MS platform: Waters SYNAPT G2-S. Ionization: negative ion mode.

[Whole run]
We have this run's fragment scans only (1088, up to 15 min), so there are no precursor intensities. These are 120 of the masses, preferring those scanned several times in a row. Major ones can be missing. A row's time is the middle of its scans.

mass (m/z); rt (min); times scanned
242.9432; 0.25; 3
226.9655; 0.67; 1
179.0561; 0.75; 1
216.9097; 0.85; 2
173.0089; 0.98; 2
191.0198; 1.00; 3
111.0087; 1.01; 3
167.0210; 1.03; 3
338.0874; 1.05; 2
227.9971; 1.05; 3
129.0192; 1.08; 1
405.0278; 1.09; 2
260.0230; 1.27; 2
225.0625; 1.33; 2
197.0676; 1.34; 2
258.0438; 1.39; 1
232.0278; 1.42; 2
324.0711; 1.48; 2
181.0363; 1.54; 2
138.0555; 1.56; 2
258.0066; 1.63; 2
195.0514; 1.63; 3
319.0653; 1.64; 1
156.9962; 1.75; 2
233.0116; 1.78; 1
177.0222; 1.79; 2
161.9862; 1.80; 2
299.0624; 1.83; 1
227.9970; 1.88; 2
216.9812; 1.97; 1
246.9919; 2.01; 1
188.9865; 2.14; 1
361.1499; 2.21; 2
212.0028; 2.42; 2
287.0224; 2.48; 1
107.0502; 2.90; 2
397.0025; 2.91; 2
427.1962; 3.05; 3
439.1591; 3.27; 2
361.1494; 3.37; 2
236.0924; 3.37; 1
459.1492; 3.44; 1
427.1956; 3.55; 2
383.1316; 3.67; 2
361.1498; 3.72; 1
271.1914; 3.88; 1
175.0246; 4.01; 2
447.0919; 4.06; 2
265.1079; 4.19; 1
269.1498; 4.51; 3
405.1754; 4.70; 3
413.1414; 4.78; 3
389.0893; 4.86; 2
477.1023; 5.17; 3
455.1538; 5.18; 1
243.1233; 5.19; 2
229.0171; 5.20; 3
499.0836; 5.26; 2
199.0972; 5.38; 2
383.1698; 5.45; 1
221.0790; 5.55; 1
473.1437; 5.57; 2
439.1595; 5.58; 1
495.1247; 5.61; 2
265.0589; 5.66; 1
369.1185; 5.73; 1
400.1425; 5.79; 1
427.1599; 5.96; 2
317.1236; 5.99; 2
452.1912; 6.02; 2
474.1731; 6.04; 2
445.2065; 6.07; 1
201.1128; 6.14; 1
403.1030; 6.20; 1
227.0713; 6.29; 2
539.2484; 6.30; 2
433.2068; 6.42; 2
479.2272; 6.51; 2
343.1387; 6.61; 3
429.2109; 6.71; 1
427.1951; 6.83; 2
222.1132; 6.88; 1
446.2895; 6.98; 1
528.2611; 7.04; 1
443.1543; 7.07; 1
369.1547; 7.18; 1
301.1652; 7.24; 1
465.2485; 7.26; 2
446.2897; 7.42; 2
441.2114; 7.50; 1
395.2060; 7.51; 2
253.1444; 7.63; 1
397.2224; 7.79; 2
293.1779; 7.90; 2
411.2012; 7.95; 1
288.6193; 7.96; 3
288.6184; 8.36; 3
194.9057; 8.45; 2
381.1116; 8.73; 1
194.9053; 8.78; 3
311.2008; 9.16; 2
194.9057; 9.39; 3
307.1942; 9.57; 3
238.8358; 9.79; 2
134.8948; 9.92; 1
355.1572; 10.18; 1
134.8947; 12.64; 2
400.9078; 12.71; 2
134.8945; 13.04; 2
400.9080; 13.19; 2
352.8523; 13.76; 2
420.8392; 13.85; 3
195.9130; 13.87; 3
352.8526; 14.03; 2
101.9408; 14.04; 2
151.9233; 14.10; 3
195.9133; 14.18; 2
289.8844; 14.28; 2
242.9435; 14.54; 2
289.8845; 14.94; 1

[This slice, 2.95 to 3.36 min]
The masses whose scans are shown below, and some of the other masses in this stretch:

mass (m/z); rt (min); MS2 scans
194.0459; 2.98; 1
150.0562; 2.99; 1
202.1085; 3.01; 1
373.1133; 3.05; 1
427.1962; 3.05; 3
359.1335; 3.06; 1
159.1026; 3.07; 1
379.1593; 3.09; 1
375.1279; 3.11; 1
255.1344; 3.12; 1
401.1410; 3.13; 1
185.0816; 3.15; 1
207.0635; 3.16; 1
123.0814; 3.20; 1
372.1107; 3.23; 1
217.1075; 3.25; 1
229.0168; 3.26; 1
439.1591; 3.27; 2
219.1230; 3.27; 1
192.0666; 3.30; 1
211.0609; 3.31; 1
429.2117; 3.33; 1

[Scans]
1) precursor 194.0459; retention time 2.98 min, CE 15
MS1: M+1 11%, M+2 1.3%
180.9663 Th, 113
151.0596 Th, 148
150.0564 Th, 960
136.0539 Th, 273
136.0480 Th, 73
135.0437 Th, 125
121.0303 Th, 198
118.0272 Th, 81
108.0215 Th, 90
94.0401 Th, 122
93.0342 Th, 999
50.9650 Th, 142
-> [M-H]- of C9H9NO4; best candidate, uncertain: Salicyluric acid, O=C(O)CNC(=O)c1ccccc1O.
Possible structures for C9H9NO4 [M-H]- (probability): 53% Salicyluric acid, O=C(O)CNC(=O)c1ccccc1O | 5% 4-Hydroxyhippuric acid, O=C(O)CNC(=O)c1ccc(O)cc1 | 42% something else
Peak formulas, by exact mass: 150.0564 C8H8NO2- (CO2 lost) | 121.0303 C7H5O2- (C2H3NO2 lost) | 93.0342 C6H5O-

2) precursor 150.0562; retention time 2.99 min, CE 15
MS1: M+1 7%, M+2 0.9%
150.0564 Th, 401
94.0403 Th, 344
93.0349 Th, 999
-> Ion C8H8NO2-, likely [M-H]- of C8H9NO2; structure open.
Possible structures for C8H9NO2 [M-H]- (probability): 46% 2-hydroxy-N-methylbenzamide, CNC(=O)c1ccccc1O | 54% something else
Peak formulas, by exact mass: 150.0564 precursor | 93.0349 C6H5O- (C2H3NO lost)

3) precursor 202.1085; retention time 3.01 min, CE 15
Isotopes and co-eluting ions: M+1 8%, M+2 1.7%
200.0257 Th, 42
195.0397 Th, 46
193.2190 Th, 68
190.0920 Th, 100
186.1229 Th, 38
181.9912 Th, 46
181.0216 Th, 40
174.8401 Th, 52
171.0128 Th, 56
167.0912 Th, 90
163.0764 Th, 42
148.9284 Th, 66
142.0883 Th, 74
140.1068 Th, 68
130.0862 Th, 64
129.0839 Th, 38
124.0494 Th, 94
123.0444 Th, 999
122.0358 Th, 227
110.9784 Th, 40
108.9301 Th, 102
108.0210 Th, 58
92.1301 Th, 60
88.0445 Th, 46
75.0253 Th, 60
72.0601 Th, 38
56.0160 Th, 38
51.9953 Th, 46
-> Best ion formula, uncertain: C9H16NO4-.
Peak formulas, by exact mass: 142.0883 C7H12NO2- (C2H4O2 lost) | 130.0862 C6H12NO2- (C3H4O2 lost) | 123.0444 C7H7O2-

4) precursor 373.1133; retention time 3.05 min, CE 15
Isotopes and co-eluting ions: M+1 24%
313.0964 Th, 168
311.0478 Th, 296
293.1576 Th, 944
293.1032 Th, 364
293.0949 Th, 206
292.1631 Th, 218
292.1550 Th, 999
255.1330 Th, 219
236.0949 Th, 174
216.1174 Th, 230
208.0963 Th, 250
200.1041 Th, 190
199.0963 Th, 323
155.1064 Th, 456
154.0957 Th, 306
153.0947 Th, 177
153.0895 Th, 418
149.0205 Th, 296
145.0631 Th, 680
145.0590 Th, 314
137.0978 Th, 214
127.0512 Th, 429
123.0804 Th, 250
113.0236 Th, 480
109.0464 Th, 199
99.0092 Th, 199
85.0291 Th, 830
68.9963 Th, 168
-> Best ion formula, uncertain: C16H21O10-. A better scan would help confirm this. Much of the strong signal is not assigned to this ion.

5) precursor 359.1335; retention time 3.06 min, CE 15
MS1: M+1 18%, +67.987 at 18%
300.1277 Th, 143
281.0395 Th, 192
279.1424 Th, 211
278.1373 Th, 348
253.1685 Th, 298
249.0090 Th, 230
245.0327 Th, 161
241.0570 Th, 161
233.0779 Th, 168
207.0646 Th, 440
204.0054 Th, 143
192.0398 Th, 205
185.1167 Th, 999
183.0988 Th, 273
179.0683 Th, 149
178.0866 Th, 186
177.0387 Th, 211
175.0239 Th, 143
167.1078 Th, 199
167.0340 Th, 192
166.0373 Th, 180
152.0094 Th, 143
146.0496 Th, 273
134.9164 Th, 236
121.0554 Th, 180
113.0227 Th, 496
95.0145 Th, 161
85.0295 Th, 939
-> Best ion formula, uncertain: C16H23O9-. A better scan would help confirm this. Much of the strong signal is not assigned to this ion.

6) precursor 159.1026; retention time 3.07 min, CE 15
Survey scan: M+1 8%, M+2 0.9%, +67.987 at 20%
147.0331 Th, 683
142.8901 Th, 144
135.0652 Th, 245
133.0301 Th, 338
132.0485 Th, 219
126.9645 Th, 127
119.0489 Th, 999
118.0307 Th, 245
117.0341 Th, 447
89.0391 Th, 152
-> Best ion formula, uncertain: C8H15O3-. Much of the strong signal is not assigned to this ion.

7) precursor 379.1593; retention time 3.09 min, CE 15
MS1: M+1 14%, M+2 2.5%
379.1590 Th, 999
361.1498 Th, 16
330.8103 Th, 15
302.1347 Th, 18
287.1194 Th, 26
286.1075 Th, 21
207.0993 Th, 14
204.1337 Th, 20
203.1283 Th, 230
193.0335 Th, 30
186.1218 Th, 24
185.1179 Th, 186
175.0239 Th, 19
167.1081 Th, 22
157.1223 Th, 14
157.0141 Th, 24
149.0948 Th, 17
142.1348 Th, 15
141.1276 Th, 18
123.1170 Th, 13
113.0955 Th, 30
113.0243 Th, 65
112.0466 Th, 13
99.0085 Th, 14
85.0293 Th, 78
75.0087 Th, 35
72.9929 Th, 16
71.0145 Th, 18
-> Ion C16H27O10-, likely [M-H]- of C16H28O10; structure open. A better scan would help confirm this.
Peak formulas, by exact mass: 379.1590 precursor | 361.1498 C16H25O9- (H2O lost) | 203.1283 C10H19O4- | 185.1179 C10H17O3- | 175.0239 C6H7O6- | 167.1081 C10H15O2- | 157.1223 C9H17O2- | 157.0141 C6H5O5- | 141.1276 C9H17O- | 123.1170 C9H15- | 113.0243 C5H5O3- | 99.0085 C4H3O3- | 85.0293 C4H5O2- | 75.0087 C2H3O3- | 72.9929 C2HO3- | 71.0145 C3H3O2-

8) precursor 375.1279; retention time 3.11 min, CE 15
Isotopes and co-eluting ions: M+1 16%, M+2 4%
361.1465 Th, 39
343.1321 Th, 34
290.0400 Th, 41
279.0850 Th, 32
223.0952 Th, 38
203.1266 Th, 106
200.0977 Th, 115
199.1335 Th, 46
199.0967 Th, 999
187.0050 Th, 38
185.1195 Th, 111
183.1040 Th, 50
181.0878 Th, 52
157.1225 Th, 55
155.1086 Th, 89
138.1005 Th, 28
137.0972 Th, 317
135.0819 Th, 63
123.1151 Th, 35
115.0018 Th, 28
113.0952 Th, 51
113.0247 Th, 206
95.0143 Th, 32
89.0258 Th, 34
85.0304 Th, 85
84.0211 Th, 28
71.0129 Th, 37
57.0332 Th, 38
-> Best ion formula, uncertain: C16H23O10-.
Peak formulas, by exact mass: 199.1335 C11H19O3- | 199.0967 C10H15O4- | 185.1195 C10H17O3- | 183.1040 C10H15O3- | 181.0878 C10H13O3- | 157.1225 C9H17O2- | 155.1086 C9H15O2- | 137.0972 C9H13O- | 135.0819 C9H11O- | 113.0247 C5H5O3- | 85.0304 C4H5O2-

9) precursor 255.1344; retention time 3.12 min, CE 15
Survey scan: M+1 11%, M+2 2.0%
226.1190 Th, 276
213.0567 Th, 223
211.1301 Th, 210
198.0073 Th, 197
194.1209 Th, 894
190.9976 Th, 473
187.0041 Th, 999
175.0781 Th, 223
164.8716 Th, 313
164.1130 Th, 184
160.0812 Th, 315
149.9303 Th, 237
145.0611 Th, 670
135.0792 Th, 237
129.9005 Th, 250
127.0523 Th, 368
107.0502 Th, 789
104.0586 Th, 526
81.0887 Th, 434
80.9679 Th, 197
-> Best ion formula, uncertain: C12H19N2O4-. A better scan would help confirm this. Much of the strong signal is not assigned to this ion.

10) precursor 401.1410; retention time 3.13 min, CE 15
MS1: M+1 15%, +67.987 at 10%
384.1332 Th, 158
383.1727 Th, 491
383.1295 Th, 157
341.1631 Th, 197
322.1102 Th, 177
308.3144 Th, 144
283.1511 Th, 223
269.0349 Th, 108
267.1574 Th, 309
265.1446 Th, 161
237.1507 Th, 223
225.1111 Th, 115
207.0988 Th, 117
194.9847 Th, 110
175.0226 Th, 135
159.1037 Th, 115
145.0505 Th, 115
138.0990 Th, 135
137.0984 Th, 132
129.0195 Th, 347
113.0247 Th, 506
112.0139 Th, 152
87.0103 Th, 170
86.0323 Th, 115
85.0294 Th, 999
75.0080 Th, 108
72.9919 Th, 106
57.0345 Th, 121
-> Elutes with scan 7, and the two masses fit one molecule, C16H28O10, as [M-H]- there and [M+Na-2H]- here. So this ion is probably C16H26NaO10-.
Peak formulas, by exact mass: 383.1295 C16H24NaO9- (H2O lost) | 283.1511 C13H24NaO5- | 267.1574 C13H24NaO4- | 237.1507 C14H21O3- | 225.1111 C10H18NaO4- | 207.0988 C10H16NaO3- | 175.0226 C4H8NaO6- | 159.1037 C8H15O3- | 145.0505 C6H9O4- | 137.0984 C9H13O- | 129.0195 C5H5O4- | 113.0247 C5H5O3- | 85.0294 C4H5O2- | 75.0080 C2H3O3- | 57.0345 C3H5O-

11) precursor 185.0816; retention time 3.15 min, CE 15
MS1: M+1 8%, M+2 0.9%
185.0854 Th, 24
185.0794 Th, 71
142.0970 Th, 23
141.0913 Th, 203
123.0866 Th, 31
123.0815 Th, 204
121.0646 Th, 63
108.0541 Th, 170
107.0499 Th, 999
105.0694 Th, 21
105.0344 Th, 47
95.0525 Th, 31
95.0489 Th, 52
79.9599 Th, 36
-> Ion C9H13O4-, likely [M-H]- of C9H14O4; structure open.
Possible structures for C9H14O4 [M-H]- (probability): 6% 1,1-Cyclopentanediacetic acid, O=C(O)CC1(CC(=O)O)CCCC1 | 4% 2-[3-(carboxymethyl)cyclopentyl]acetic acid, O=C(O)CC1CCC(CC(=O)O)C1 | 90% something else
Peak formulas, by exact mass: 141.0913 C8H13O2- (CO2 lost) | 123.0815 C8H11O- (CH2O3 lost) | 121.0646 C8H9O- (CH2O2 + H2O lost) | 107.0499 C7H7O- (C2H6O3 lost) | 105.0344 C7H5O- | 95.0489 C6H7O- (C3H6O3 lost)

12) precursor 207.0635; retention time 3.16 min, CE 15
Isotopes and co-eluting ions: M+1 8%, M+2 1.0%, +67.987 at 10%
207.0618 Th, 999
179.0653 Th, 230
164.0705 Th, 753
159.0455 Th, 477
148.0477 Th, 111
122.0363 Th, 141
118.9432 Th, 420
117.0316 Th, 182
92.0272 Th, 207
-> Elutes with scan 11, and together they fit one molecule, C9H14O4, as [M-H]- there and [M+Na-2H]- here. That would make the ion C9H12NaO4-.

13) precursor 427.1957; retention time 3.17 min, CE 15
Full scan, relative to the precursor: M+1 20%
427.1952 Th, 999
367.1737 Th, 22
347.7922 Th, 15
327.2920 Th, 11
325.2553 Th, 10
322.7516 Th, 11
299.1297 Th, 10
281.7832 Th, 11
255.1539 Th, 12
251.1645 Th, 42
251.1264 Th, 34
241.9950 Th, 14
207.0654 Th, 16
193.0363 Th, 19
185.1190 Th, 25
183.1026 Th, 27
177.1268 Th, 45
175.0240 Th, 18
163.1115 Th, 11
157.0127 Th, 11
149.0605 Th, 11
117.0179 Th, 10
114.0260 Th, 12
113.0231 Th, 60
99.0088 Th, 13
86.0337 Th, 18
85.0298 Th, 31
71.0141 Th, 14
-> Best ion formula, uncertain: C21H31O9-. A better scan would help confirm this.

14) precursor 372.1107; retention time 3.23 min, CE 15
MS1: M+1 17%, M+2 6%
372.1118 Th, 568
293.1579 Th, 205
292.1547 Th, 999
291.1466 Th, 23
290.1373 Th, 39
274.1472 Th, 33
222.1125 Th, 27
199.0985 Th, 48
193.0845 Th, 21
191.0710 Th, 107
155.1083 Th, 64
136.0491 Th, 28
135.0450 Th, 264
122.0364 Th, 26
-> Losses from the precursor: SO3 to 292.1547. Candidate ion formulas, none certain: C16H22NO7S- 0.58. Top candidate: [M-H]- of C16H23NO7S. If C16H22NO7S-: fragment formulas: 292.1547 C16H22NO4-, 199.0985 C10H15O4-, 191.0710 C11H11O3-, 155.1083 C9H15O2-, 135.0450 C8H7O2-.

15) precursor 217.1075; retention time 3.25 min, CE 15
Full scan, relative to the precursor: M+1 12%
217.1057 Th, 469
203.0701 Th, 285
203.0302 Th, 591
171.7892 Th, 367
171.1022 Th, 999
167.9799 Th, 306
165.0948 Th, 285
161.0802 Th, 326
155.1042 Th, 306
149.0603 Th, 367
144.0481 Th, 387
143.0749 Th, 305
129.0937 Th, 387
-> Best ion formula, uncertain: C10H17O5-. Much of the strong signal is not assigned to this ion.

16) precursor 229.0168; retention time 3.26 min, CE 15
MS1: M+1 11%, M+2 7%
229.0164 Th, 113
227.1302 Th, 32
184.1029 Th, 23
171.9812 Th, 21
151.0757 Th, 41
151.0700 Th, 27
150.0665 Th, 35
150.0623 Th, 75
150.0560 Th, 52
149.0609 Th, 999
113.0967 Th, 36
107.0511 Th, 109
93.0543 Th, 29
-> Ion C9H9O5S-, likely [M-H]- of C9H10O5S; structure open. A better scan would help confirm this.
Peak formulas, by exact mass: 229.0164 precursor | 149.0609 C9H9O2- (SO3 lost) | 107.0511 C7H7O-

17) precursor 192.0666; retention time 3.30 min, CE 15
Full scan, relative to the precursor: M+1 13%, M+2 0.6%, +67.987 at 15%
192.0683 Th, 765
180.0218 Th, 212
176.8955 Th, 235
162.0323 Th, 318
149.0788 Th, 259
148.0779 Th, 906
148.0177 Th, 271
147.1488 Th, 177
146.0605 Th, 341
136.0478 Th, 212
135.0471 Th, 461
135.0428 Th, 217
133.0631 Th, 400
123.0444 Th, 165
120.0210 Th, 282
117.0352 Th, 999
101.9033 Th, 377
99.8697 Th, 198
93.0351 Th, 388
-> Best ion formula, uncertain: C10H10NO3-.
Peak formulas, by exact mass: 192.0683 precursor | 148.0779 C9H10NO- (CO2 lost) | 146.0605 C9H8NO- (CH2O2 lost) | 123.0444 C7H7O2- (C3H3NO lost) | 117.0352 C8H5O- (C2H5NO2 lost) | 93.0351 C6H5O- (C4H5NO2 lost)

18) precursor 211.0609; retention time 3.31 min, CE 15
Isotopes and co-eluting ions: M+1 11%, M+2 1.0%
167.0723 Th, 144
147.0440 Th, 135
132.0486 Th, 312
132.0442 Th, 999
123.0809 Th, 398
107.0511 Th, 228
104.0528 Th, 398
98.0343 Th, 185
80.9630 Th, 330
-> Best ion formula, uncertain: C10H11O5-.
Possible structures for C10H12O5 [M-H]- (probability): 16% 2-(2-carboxyethyl)-4,5-dimethylfuran-3-carboxylic acid, Cc1oc(CCC(=O)O)c(C(=O)O)c1C | 84% something else
Peak formulas, by exact mass: 167.0723 C9H11O3- (CO2 lost) | 147.0440 C9H7O2- (CH2O2 + H2O lost) | 123.0809 C8H11O- (C2O4 lost) | 107.0511 C7H7O-

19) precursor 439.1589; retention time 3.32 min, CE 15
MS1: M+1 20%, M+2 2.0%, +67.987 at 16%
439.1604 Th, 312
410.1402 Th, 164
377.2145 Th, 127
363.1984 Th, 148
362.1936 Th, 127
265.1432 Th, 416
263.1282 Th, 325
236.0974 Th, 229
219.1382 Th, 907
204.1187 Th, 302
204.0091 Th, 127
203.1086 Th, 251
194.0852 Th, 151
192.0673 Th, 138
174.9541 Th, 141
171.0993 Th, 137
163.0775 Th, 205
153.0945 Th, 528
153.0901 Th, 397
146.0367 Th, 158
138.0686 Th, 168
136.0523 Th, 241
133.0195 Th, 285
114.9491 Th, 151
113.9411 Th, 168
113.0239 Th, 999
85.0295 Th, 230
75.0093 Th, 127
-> Ion C21H27O10-, likely [M-H]- of C21H28O10; structure open. A better scan would help confirm this.
Possible structures for C21H28O10 [M-H]- (probability): 12% CC(C=CC1(O)C(C)=CC(=O)CC1(C)C)=CC(=O)OC1OC(C(=O)O)C(O)C(O)C1O (in silico) | 88% something else
Peak formulas, by exact mass: 439.1604 precursor | 265.1432 C15H21O4- | 263.1282 C15H19O4- | 219.1382 C14H19O2- | 203.1086 C13H15O2- | 163.0775 C10H11O2- | 113.0239 C5H5O3- | 85.0295 C4H5O2- | 75.0093 C2H3O3-

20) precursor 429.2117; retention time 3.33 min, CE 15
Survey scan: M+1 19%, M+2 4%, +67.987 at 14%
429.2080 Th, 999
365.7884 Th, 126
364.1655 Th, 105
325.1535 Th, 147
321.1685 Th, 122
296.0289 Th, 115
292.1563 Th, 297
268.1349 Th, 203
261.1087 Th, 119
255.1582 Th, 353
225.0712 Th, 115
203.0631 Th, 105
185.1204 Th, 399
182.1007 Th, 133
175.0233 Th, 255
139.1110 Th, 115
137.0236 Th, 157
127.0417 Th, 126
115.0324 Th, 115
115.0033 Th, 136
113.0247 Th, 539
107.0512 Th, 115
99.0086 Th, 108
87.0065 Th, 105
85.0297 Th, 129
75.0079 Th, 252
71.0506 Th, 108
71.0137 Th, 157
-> Unassigned.

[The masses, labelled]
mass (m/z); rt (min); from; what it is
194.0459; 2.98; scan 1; tentatively Salicyluric acid, C9H9NO4 [M-H]-
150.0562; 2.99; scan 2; probably C8H9NO2 [M-H]-
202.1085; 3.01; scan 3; tentatively C9H16NO4-
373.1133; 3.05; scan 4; tentatively C16H21O10- (the spectrum may be mixed)
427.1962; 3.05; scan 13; tentatively C21H31O9-
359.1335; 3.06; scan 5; tentatively C16H23O9- (the spectrum may be mixed)
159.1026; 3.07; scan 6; tentatively C8H15O3- (the spectrum may be mixed)
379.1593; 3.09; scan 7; probably C16H28O10 [M-H]-
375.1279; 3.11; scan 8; tentatively C16H23O10-
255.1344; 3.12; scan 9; tentatively C12H19N2O4- (the spectrum may be mixed)
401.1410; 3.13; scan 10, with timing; probably [M+Na-2H]- of the molecule that gives 379.1593 (C16H28O10)
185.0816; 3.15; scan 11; probably C9H14O4 [M-H]-
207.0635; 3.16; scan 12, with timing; probably [M+Na-2H]- of the molecule that gives 185.0816 (C9H14O4)
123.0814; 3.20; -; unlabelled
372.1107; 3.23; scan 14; unlabelled
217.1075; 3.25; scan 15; tentatively C10H17O5- (the spectrum may be mixed)
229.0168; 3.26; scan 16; probably C9H10O5S [M-H]-
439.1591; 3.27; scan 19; probably C21H28O10 [M-H]-
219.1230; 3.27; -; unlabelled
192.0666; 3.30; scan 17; tentatively C10H10NO3-
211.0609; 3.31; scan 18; tentatively C10H11O5-
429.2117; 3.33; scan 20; unlabelled

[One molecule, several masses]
- At 3.09 min, 2 masses probably come from one molecule, C16H28O10: 379.1593 [M-H]- and 401.1410 [M+Na-2H]-.
- At 3.15 min, 2 masses probably come from one molecule, C9H14O4: 185.0816 [M-H]- and 207.0635 [M+Na-2H]-.